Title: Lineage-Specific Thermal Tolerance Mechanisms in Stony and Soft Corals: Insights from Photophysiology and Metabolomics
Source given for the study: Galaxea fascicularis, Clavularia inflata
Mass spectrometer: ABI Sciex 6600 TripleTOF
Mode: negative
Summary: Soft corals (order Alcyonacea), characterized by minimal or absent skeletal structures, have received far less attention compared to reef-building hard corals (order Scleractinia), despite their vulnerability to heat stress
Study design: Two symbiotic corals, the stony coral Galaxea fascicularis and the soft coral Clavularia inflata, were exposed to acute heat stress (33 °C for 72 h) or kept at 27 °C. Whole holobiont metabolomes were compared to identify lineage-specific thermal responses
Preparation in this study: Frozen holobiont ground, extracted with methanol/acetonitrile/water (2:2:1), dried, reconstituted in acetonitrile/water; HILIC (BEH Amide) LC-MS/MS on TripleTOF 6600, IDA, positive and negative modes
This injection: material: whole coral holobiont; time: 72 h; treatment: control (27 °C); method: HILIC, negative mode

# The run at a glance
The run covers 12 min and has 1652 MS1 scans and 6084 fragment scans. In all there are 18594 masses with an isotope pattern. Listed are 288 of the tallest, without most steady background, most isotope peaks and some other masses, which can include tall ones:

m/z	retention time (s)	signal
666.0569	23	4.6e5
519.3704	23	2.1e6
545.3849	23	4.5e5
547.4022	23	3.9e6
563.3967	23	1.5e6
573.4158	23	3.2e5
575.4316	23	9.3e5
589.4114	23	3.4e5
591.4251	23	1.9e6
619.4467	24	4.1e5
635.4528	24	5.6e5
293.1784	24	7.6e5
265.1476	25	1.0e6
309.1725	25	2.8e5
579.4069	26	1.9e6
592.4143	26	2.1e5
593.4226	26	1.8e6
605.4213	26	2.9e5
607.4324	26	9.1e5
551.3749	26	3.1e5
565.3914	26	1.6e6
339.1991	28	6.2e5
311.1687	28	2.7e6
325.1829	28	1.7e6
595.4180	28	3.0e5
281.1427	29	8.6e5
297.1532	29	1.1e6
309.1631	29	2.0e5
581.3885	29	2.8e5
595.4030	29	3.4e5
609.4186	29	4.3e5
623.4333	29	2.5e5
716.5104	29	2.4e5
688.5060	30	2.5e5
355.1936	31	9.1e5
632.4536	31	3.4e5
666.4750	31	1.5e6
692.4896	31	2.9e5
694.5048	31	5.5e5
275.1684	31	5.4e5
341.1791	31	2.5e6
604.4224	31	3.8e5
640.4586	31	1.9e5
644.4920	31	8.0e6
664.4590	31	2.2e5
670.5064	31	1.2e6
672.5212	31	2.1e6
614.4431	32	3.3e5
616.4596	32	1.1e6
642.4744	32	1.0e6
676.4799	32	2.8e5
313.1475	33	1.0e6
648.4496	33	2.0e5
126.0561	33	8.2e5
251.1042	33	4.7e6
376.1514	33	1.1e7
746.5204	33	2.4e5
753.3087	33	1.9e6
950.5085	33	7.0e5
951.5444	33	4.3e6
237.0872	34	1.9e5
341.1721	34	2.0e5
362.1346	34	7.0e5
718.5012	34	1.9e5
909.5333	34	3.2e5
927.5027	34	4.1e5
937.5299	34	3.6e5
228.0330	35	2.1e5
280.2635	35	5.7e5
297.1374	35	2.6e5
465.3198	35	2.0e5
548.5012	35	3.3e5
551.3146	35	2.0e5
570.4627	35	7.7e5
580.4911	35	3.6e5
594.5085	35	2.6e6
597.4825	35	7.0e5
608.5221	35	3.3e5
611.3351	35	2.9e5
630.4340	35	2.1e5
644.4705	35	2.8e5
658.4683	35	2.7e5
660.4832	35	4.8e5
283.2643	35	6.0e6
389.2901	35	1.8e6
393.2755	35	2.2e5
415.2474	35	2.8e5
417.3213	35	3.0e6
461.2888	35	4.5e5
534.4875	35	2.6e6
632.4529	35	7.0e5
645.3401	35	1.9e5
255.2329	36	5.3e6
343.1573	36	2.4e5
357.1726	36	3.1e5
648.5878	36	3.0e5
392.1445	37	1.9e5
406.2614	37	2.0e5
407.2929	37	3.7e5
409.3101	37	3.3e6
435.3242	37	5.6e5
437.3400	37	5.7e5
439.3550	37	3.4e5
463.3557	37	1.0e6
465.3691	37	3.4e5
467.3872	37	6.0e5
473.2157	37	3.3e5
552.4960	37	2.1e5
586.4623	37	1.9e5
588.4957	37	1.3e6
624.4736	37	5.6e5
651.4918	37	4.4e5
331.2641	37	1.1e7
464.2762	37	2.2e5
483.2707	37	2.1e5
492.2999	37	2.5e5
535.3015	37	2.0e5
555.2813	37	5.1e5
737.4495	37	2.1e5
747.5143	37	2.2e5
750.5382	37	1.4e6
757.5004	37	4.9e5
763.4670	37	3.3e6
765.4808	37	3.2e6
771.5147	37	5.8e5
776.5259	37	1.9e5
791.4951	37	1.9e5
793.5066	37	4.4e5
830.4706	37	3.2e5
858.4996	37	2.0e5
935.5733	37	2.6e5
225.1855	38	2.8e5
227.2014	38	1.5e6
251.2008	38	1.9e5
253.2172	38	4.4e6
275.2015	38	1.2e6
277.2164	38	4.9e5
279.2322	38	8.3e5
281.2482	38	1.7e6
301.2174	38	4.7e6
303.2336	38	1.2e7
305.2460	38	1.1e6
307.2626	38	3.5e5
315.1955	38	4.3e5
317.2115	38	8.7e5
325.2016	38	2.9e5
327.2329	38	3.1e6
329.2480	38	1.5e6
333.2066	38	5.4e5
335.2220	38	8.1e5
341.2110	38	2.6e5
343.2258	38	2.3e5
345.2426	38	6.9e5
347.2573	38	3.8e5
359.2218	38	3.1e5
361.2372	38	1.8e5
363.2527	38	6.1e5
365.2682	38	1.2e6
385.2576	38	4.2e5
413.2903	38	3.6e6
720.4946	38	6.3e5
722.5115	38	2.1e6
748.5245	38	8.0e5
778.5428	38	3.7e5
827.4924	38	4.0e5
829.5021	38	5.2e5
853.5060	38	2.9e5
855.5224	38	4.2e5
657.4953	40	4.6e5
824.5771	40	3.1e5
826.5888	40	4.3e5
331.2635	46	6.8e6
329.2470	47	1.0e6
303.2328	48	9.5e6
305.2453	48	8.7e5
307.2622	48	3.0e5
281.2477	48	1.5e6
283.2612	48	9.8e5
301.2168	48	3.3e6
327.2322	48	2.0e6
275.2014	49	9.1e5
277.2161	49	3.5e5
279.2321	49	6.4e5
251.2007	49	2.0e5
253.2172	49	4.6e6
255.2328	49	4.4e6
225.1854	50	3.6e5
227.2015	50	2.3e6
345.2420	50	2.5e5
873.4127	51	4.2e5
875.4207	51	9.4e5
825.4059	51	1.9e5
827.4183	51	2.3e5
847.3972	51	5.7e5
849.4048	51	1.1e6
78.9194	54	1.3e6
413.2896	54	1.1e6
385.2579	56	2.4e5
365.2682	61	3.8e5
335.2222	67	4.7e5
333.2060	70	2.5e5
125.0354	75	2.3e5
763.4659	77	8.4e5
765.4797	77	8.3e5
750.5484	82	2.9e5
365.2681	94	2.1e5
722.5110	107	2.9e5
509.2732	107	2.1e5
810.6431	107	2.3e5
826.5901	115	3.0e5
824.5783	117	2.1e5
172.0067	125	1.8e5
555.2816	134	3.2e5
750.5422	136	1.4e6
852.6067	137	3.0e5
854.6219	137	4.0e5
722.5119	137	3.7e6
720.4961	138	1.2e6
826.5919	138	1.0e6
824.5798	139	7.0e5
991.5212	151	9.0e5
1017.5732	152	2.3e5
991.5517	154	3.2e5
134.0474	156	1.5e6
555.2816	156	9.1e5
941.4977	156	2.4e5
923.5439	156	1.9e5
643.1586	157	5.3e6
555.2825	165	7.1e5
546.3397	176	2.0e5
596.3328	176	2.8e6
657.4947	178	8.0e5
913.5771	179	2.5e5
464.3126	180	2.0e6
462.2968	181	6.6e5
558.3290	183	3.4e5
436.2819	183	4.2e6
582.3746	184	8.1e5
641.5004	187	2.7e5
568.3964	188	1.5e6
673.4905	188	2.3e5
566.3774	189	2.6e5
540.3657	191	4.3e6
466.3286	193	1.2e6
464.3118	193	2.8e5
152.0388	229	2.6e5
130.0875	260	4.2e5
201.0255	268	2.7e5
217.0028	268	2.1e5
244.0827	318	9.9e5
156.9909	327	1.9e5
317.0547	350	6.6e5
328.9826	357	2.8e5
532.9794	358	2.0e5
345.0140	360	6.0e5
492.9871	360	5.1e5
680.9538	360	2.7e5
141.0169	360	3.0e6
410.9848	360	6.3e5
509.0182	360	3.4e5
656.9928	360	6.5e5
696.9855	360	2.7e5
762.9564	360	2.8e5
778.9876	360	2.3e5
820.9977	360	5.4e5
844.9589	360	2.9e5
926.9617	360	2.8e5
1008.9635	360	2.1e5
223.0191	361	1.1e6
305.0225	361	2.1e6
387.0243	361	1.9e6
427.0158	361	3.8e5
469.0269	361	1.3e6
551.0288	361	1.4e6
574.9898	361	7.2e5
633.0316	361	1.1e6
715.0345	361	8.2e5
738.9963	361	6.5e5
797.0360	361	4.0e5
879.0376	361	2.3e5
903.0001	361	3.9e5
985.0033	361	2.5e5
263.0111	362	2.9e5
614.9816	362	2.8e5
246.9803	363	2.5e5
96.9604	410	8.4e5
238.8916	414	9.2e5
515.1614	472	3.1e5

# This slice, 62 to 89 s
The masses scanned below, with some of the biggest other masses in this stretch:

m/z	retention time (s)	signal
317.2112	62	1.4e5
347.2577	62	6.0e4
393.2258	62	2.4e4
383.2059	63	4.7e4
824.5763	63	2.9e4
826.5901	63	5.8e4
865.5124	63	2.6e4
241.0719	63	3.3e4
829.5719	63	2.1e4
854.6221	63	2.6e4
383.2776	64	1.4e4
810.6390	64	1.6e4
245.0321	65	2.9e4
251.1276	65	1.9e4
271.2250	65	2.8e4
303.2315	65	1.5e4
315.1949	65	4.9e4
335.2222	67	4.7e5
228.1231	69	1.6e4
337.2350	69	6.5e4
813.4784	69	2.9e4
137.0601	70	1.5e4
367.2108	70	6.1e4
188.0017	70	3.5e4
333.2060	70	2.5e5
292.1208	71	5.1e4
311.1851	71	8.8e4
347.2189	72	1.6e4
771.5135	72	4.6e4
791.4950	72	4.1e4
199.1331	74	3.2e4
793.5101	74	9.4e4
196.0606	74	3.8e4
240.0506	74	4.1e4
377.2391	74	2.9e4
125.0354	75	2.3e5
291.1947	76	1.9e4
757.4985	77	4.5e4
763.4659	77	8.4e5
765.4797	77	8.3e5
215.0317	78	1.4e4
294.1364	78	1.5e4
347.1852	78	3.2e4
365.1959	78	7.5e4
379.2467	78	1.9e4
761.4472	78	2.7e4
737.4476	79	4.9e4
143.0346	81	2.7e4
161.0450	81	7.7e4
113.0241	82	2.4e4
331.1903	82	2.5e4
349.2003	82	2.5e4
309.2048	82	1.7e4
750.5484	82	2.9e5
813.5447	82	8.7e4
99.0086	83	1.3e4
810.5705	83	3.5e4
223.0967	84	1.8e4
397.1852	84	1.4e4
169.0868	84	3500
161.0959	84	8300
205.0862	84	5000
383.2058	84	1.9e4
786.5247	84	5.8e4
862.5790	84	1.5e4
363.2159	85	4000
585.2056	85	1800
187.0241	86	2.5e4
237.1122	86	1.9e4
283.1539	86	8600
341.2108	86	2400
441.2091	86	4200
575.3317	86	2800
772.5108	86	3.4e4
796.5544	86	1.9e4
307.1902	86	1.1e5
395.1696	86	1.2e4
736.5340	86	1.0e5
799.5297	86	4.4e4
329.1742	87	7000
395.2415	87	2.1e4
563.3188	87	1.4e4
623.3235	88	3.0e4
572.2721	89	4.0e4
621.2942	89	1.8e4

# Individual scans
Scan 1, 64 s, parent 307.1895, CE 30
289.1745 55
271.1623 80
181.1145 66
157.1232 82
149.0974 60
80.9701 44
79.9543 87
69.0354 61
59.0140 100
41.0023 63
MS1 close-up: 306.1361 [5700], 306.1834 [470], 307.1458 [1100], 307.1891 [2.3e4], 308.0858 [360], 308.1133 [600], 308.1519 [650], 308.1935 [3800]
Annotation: Ion formula probably C18H27O4-. A better scan would help confirm this.

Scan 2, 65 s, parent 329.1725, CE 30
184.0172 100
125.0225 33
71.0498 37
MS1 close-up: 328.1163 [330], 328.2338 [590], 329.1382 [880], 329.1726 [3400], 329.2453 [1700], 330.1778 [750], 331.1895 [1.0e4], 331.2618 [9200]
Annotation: Ion formula probably C20H25O4-. A better scan would help confirm this. Estimated probability 0.77.
Fragment ions: 71.0498 = C4H7O-

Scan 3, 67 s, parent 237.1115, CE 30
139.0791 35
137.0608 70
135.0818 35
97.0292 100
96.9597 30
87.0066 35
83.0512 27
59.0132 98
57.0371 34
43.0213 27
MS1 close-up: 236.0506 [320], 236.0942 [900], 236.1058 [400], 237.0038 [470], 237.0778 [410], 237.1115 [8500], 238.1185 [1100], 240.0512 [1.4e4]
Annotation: Ion formula probably C13H17O4-. Estimated probability 0.81.
Fragment ions: 137.0608 = C8H9O2- (C5H8O2 lost) | 135.0818 = C9H11O- (C4H6O3 lost) | 97.0292 = C5H5O2- (C8H12O2 lost) | 83.0512 = C5H7O- (C8H10O3 lost) | 59.0132 = C2H3O2- (C11H14O2 lost)

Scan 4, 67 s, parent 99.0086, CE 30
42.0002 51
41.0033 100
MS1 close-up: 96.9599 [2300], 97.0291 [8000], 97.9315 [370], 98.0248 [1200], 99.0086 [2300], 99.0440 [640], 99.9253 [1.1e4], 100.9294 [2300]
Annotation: Ion formula C4H3O3-; adduct and structure open. May be an in-source fragment. Estimated probability 0.92.
Fragment ions: 41.0033 = C2HO- (C2H2O2 lost)

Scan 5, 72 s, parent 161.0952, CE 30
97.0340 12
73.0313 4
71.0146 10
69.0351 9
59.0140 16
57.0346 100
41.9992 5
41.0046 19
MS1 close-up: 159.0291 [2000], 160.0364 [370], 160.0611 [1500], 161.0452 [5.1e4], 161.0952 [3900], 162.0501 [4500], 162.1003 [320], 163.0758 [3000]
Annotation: By mass alone: 71.0146 C3H3O2-, 69.0351 C4H5O-, 59.0140 C2H3O2-, 57.0346 C3H5O-. No confident formula. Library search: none. The spectrum may be mixed.

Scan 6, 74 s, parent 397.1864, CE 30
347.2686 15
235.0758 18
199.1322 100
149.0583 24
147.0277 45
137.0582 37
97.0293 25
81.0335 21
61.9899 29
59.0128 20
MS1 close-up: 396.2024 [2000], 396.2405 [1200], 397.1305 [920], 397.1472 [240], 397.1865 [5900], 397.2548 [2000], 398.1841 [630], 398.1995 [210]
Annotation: Ion formula probably C20H29O8-. A better scan would help confirm this.

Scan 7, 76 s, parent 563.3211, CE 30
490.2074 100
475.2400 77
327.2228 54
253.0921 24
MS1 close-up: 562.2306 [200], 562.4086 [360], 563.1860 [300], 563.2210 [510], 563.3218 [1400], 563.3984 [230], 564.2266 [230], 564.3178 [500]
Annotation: Ion formula probably C31H47O9-. A better scan would help confirm this. Much of the strong signal is not assigned to this ion.

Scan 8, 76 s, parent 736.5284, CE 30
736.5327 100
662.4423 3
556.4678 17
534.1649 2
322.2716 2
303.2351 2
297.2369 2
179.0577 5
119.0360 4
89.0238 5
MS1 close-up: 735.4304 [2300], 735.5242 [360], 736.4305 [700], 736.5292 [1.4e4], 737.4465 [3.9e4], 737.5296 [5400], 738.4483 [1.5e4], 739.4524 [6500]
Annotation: Likely the lipid HexCer 36:4;O3 (C42H75NO9, [M-H]-). Estimated probability 0.77.
Fragment ions: 736.5327 = C42H74NO9- (precursor) | 662.4423 = C38H62O9-• | 179.0577 = C9H9NO3-• | 119.0360 = C4H7O4- | 89.0238 = C3H5O3-

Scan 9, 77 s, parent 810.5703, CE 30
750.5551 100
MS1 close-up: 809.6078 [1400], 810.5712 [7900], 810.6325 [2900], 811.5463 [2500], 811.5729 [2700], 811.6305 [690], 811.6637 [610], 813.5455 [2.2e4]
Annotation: Ion formula probably C45H80NO11-. Estimated probability 0.60.
Fragment ions: 750.5551 = C43H76NO9- (C2H4O2 lost)

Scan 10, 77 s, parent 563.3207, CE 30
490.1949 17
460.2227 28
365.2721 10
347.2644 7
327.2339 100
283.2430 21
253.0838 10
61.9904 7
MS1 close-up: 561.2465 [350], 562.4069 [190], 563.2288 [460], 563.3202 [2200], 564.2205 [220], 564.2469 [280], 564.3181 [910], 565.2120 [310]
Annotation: Ion formula probably C31H47O9-. A better scan would help confirm this. Estimated probability 0.72.
Fragment ions: 365.2721 = C22H37O4- (C9H10O5 lost) | 327.2339 = C22H31O2- | 283.2430 = C21H31-

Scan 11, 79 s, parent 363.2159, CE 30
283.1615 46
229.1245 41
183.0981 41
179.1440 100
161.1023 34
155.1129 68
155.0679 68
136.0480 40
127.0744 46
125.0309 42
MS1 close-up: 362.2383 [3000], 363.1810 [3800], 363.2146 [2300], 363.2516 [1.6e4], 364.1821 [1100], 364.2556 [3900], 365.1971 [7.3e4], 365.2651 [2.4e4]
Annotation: Ion formula probably C21H31O5-. Much of the strong signal is not assigned to this ion. The spectrum may be mixed.

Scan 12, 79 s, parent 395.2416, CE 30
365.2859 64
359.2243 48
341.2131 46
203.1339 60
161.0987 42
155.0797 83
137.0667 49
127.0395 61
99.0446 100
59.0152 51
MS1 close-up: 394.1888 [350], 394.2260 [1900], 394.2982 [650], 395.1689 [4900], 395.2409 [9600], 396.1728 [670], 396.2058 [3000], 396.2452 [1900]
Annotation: Ion formula probably C22H35O6-.

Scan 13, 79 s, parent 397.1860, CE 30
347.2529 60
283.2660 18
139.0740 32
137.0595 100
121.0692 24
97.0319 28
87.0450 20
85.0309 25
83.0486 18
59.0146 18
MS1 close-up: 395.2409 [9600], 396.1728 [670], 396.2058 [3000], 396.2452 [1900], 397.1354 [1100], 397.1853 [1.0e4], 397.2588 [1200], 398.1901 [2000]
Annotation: Ion formula probably C20H29O8-. A better scan would help confirm this. Much of the strong signal is not assigned to this ion.

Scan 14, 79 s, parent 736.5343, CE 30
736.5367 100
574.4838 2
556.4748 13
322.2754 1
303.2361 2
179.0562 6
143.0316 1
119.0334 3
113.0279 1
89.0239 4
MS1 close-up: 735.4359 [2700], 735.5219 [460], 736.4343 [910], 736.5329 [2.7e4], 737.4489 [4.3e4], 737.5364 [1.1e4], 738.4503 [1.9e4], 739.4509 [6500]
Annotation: Ion formula probably C42H74NO9-. Estimated probability 0.84. Likely class: Sphingolipids.
Fragment ions: 736.5367 = C42H74NO9- (precursor) | 574.4838 = C36H64NO4- (C6H10O5 lost) | 556.4748 = C36H62NO3- (C6H12O6 lost) | 322.2754 = C20H36NO2- | 179.0562 = C6H11O6- | 89.0239 = C3H5O3-

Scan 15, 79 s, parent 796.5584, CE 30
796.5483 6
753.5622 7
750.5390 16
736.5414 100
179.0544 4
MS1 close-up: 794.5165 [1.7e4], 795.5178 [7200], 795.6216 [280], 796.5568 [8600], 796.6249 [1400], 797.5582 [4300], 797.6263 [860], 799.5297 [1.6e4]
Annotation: Appears at about the same time as scan 8, and the two masses fit one molecule, C42H75NO9, as [M-H]- there and [M+CH3COO]- here. So this ion is probably C44H78NO11-.
Fragment ions: 796.5483 = C44H78NO11- (precursor) | 736.5414 = C42H74NO9- (C2H4O2 lost)

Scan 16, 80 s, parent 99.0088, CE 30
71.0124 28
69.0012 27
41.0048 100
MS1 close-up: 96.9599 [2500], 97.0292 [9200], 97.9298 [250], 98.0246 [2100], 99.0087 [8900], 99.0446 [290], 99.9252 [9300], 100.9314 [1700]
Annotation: Ion formula C4H3O3-; adduct and structure open. A better scan would help confirm this.

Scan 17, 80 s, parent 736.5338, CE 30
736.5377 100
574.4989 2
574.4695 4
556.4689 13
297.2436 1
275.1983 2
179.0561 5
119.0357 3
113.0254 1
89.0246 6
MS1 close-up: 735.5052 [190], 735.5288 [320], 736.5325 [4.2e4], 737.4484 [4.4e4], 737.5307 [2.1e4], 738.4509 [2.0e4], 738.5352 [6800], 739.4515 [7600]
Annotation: Ion formula probably C42H74NO9-. Estimated probability 0.84.
Fragment ions: 736.5377 = C42H74NO9- (precursor) | 574.4989 = C40H64NO- | 574.4695 = C32H64NO7- (C10H10O2 lost) | 297.2436 = C18H33O3- | 179.0561 = C6H11O6- | 119.0357 = C4H7O4- | 113.0254 = C5H5O3- | 89.0246 = C3H5O3-

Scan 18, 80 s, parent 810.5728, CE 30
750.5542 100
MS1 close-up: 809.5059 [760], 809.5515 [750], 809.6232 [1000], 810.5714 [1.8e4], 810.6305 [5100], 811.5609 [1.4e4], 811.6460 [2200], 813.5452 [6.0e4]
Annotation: Ion C45H80NO11-, likely [M+CH3COO]- of C43H77NO9; structure open. Estimated probability 0.79.
Fragment ions: 750.5542 = C43H76NO9- (C2H4O2 lost)

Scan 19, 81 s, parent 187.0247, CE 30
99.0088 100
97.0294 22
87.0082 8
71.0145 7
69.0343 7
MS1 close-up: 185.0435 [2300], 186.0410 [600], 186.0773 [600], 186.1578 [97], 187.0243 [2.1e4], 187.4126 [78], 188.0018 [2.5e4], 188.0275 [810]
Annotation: Ion C7H7O6-, likely [M-H]- of C7H8O6; structure open. Estimated probability 0.98.
Fragment ions: 99.0088 = C4H3O3- (C3H4O3 lost) | 97.0294 = C5H5O2- (C2H2O4 lost) | 87.0082 = C3H3O3- (C4H4O3 lost) | 71.0145 = C3H3O2- (C4H4O4 lost) | 69.0343 = C4H5O- (C3H2O5 lost)
Ranked candidates for C7H8O6 [M-H]-: 2,4-dioxoheptanedioic acid, O=C(O)CCC(=O)CC(=O)C(=O)O (in silico) 12% | 2,4-dihydroxy-6-methylidene-5-oxooxane-2-carboxylic acid, C=C1OC(O)(C(=O)O)CC(O)C1=O 4% | something else 84%

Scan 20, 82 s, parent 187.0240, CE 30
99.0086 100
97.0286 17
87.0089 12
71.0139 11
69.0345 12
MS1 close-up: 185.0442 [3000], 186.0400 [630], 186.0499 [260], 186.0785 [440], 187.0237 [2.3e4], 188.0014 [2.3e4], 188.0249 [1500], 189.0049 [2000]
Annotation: Ion C7H7O6-, likely [M-H]- of C7H8O6; structure open. Estimated probability 0.98.
Fragment ions: 99.0086 = C4H3O3- (C3H4O3 lost) | 97.0286 = C5H5O2- (C2H2O4 lost) | 87.0089 = C3H3O3- (C4H4O3 lost) | 71.0139 = C3H3O2- (C4H4O4 lost) | 69.0345 = C4H5O- (C3H2O5 lost)
Ranked candidates for C7H8O6 [M-H]-: 2,4-dioxoheptanedioic acid, O=C(O)CCC(=O)CC(=O)C(=O)O (in silico) 12% | 2,4-dihydroxy-6-methylidene-5-oxooxane-2-carboxylic acid, C=C1OC(O)(C(=O)O)CC(O)C1=O 4% | something else 84%

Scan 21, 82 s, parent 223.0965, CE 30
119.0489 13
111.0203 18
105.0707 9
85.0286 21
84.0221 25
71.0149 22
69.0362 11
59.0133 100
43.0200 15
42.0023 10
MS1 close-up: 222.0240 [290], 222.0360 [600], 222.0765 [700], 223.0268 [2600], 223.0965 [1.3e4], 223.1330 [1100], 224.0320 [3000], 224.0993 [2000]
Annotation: Ion C12H15O4-, likely [M-H]- of C12H16O4; structure open. Estimated probability 0.77.
Fragment ions: 105.0707 = C8H9- (C4H6O4 lost) | 85.0286 = C4H5O2- (C8H10O2 lost) | 71.0149 = C3H3O2- (C9H12O2 lost) | 59.0133 = C2H3O2- (C10H12O2 lost) | 43.0200 = C2H3O- (C10H12O3 lost)
Ranked candidates for C12H16O4 [M-H]-: Alongside, CC1CC=CC(=O)CC=CC(O)CC(=O)O1 9% | something else 91%

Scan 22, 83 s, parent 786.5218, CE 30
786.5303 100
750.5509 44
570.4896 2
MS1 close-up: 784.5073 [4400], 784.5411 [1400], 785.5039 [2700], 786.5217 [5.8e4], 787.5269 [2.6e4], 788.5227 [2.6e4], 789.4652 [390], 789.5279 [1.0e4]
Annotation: Comes out with scan 18, and together they fit one molecule, C43H77NO9, as [M+CH3COO]- there and [M+Cl]- here. That would make the ion C43H77ClNO9-.
Fragment ions: 786.5303 = C43H77ClNO9- (precursor) | 750.5509 = C43H76NO9- (HCl lost) | 570.4896 = C37H64NO3-

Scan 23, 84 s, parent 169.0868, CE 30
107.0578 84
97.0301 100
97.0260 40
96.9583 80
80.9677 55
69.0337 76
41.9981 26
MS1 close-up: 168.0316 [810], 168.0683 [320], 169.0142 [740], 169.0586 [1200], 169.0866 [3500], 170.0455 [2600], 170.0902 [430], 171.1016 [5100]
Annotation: Ion formula probably C9H13O3-. Much of the strong signal is not assigned to this ion.

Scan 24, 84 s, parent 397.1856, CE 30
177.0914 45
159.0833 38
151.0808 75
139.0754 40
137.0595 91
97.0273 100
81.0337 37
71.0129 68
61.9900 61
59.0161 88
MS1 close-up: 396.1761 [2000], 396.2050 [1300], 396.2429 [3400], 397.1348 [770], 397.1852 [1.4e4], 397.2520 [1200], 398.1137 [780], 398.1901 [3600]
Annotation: Ion formula probably C20H29O8-. Much of the strong signal is not assigned to this ion.

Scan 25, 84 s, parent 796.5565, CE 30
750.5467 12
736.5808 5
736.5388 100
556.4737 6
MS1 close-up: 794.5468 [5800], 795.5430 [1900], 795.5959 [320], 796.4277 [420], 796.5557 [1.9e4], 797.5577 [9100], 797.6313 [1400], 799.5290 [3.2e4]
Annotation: Comes out with scan 8, and the two masses fit one molecule, C42H75NO9, as [M-H]- there and [M+CH3COO]- here. So this ion is probably C44H78NO11-.
Fragment ions: 750.5467 = C43H76NO9- (CH2O2 lost) | 736.5388 = C42H74NO9- (C2H4O2 lost) | 556.4737 = C36H62NO3-

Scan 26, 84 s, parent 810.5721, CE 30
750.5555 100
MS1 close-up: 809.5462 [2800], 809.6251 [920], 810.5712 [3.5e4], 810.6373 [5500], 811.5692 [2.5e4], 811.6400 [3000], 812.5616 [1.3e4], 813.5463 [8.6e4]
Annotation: Ion C45H80NO11-, likely [M+CH3COO]- of C43H77NO9; structure open. Estimated probability 0.79.
Fragment ions: 750.5555 = C43H76NO9- (C2H4O2 lost)

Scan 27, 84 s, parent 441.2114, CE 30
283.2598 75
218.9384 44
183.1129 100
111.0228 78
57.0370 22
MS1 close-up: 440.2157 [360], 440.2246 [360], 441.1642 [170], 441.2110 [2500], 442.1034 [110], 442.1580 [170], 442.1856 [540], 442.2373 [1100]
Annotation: Ion formula probably C22H33O9-. This ion alone may not settle the call. Much of the strong signal is not assigned to this ion.

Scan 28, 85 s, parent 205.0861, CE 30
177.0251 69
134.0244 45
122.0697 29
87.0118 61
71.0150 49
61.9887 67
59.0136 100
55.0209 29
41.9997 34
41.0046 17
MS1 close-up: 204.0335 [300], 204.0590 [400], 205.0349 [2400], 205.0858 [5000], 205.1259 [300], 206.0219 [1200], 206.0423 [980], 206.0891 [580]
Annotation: Ion formula probably C12H13O3-. Much of the strong signal is not assigned to this ion.

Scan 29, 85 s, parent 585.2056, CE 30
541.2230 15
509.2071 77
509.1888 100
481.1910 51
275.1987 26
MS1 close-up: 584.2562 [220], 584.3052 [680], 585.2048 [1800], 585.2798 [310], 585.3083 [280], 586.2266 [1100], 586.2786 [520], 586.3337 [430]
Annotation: Formula candidates: C22H38N2O14P-, score 0.09. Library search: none.

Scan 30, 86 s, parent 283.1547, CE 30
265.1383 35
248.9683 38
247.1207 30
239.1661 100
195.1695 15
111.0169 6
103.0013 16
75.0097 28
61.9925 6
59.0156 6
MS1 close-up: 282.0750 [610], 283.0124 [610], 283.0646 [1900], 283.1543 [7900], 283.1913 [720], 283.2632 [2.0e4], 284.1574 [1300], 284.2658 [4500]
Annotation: Ion formula probably C15H23O5-. The spectrum may be mixed.

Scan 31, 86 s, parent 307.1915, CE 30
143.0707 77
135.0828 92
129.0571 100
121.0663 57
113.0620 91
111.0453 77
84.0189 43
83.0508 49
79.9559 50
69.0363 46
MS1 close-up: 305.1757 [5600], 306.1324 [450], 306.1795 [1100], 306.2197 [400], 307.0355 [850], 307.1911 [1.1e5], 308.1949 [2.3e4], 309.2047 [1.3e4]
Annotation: Ion formula probably C18H27O4-. A better scan would help confirm this.

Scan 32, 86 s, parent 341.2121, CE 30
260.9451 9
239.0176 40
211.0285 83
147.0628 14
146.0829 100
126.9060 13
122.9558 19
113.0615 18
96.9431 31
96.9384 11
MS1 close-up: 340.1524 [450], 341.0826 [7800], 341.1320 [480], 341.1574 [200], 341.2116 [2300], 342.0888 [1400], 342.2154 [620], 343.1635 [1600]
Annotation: By mass alone: 113.0615 C6H9O2-. No confident formula. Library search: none. The spectrum may be mixed.

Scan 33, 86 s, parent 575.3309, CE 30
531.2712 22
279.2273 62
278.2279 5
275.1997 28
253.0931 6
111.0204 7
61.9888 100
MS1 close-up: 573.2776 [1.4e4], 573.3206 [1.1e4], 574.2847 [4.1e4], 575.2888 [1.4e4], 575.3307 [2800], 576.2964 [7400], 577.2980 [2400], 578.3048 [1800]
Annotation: Formula candidates: C31H47N2O8-, score 0.16. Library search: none. The spectrum may be mixed.

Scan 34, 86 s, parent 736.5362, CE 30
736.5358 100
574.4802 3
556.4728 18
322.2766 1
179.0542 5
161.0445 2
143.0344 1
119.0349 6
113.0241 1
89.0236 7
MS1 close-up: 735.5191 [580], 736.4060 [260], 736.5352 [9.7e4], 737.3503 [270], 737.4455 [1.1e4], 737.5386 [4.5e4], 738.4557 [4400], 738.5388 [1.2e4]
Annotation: Ion formula probably C42H74NO9-. Estimated probability 0.84. Likely class: Sphingolipids.
Fragment ions: 736.5358 = C42H74NO9- (precursor) | 556.4728 = C36H62NO3- (C6H12O6 lost) | 322.2766 = C20H36NO2- | 161.0445 = C6H9O5- | 143.0344 = C6H7O4- | 119.0349 = C4H7O4- | 113.0241 = C5H5O3- | 89.0236 = C3H5O3-

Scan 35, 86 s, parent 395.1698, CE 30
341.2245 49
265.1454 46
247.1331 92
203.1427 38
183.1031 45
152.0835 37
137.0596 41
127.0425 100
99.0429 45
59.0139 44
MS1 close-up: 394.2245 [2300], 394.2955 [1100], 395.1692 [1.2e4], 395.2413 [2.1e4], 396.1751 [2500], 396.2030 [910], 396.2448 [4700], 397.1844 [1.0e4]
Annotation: Ion formula probably C20H27O8-. Estimated probability 0.83. The spectrum may be mixed.
Fragment ions: 265.1454 = C15H21O4- (C5H6O4 lost) | 247.1331 = C15H19O3- (C5H8O5 lost) | 203.1427 = C14H19O- (C6H8O7 lost) | 183.1031 = C10H15O3- | 152.0835 = C9H12O2-• | 137.0596 = C8H9O2- | 59.0139 = C2H3O2-

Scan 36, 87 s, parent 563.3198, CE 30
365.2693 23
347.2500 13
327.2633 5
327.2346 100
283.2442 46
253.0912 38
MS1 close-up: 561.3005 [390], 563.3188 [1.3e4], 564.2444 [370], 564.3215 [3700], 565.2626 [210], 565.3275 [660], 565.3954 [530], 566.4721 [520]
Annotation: Ion formula probably C31H47O9-. A better scan would help confirm this. Estimated probability 0.74.
Fragment ions: 365.2693 = C22H37O4- (C9H10O5 lost) | 327.2346 = C22H31O2- | 283.2442 = C21H31- | 253.0912 = C9H17O8-

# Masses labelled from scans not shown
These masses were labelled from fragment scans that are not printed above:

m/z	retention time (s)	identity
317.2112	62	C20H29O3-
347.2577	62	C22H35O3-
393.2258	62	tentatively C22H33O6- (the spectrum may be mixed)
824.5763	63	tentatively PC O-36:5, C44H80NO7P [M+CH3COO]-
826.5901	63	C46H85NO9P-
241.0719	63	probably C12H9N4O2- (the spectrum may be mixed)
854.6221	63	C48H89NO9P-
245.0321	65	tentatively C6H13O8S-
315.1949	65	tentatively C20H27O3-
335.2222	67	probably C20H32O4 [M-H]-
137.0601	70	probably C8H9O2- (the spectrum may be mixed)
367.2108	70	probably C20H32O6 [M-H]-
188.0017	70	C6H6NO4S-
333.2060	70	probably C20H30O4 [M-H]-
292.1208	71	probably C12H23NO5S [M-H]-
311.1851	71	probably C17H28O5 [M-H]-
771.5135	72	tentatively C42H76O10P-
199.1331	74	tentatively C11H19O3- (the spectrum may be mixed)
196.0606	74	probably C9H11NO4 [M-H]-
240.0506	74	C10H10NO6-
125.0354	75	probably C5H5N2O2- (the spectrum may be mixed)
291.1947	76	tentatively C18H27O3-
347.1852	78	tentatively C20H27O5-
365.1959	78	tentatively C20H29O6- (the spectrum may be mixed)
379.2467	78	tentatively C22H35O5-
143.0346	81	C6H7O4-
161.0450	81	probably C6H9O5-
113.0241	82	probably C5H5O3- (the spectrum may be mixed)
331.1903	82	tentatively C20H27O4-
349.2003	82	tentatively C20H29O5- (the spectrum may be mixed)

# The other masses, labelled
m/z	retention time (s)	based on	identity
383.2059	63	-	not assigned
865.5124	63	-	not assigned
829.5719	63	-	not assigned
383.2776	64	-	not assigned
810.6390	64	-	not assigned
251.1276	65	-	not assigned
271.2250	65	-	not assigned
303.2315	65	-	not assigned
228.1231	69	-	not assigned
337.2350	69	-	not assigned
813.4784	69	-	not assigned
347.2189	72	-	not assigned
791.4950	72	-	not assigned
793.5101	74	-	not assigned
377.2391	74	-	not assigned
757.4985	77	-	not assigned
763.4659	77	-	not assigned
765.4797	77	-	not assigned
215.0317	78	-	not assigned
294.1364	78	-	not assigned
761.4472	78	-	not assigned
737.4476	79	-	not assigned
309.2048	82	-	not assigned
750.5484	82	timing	probably [M-H]- of the molecule that gives 810.5705 (C43H77NO9)
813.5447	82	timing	probably [M+NO3]- of the molecule that gives 810.5705 (C43H77NO9)
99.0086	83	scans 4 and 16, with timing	C4H3O3-, probably an in-source fragment of the molecule that gives 187.0241 (C7H8O6)
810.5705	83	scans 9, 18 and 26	probably C43H77NO9 [M+CH3COO]-
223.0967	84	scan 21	probably C12H16O4 [M-H]-
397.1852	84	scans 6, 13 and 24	tentatively C20H29O8-
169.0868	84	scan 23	tentatively C9H13O3- (the spectrum may be mixed)
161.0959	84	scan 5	not assigned
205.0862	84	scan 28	tentatively C12H13O3- (the spectrum may be mixed)
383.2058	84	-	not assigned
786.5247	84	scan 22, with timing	probably [M+Cl]- of the molecule that gives 810.5705 (C43H77NO9)
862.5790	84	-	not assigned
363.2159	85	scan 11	tentatively C21H31O5- (the spectrum may be mixed)
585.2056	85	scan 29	not assigned
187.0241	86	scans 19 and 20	probably C7H8O6 [M-H]-
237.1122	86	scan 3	tentatively C13H17O4-
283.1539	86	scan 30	tentatively C15H23O5- (the spectrum may be mixed)
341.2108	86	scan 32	not assigned
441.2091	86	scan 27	tentatively C22H33O9- (the spectrum may be mixed)
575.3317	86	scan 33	not assigned
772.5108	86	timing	probably [M+Cl]- of the molecule that gives 736.5340 (likely HexCer 36:4;O3)
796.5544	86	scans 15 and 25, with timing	probably [M+CH3COO]- of the molecule that gives 736.5340 (likely HexCer 36:4;O3)
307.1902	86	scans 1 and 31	tentatively C18H27O4-
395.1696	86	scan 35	tentatively C20H27O8- (the spectrum may be mixed)
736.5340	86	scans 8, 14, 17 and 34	likely HexCer 36:4;O3, C42H75NO9 [M-H]-
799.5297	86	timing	probably [M+NO3]- of the molecule that gives 736.5340 (likely HexCer 36:4;O3)
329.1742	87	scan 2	tentatively C20H25O4-
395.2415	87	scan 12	tentatively C22H35O6-
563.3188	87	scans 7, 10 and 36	tentatively C31H47O9- (the spectrum may be mixed)
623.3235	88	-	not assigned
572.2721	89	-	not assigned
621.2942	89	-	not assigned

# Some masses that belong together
- At 83 s, 4 masses probably come from one molecule, C43H77NO9: 810.5705 [M+CH3COO]-, 750.5484 [M-H]-, 786.5247 [M+Cl]- and 813.5447 [M+NO3]-.
- At 86 s, 2 masses probably come from one molecule, C7H8O6: 187.0241 [M-H]- and 99.0086 fragment.
- At 86 s, 4 masses probably come from one molecule, likely HexCer 36:4;O3 (C42H75NO9): 736.5340 [M-H]-, 796.5544 [M+CH3COO]-, 772.5108 [M+Cl]- and 799.5297 [M+NO3]-.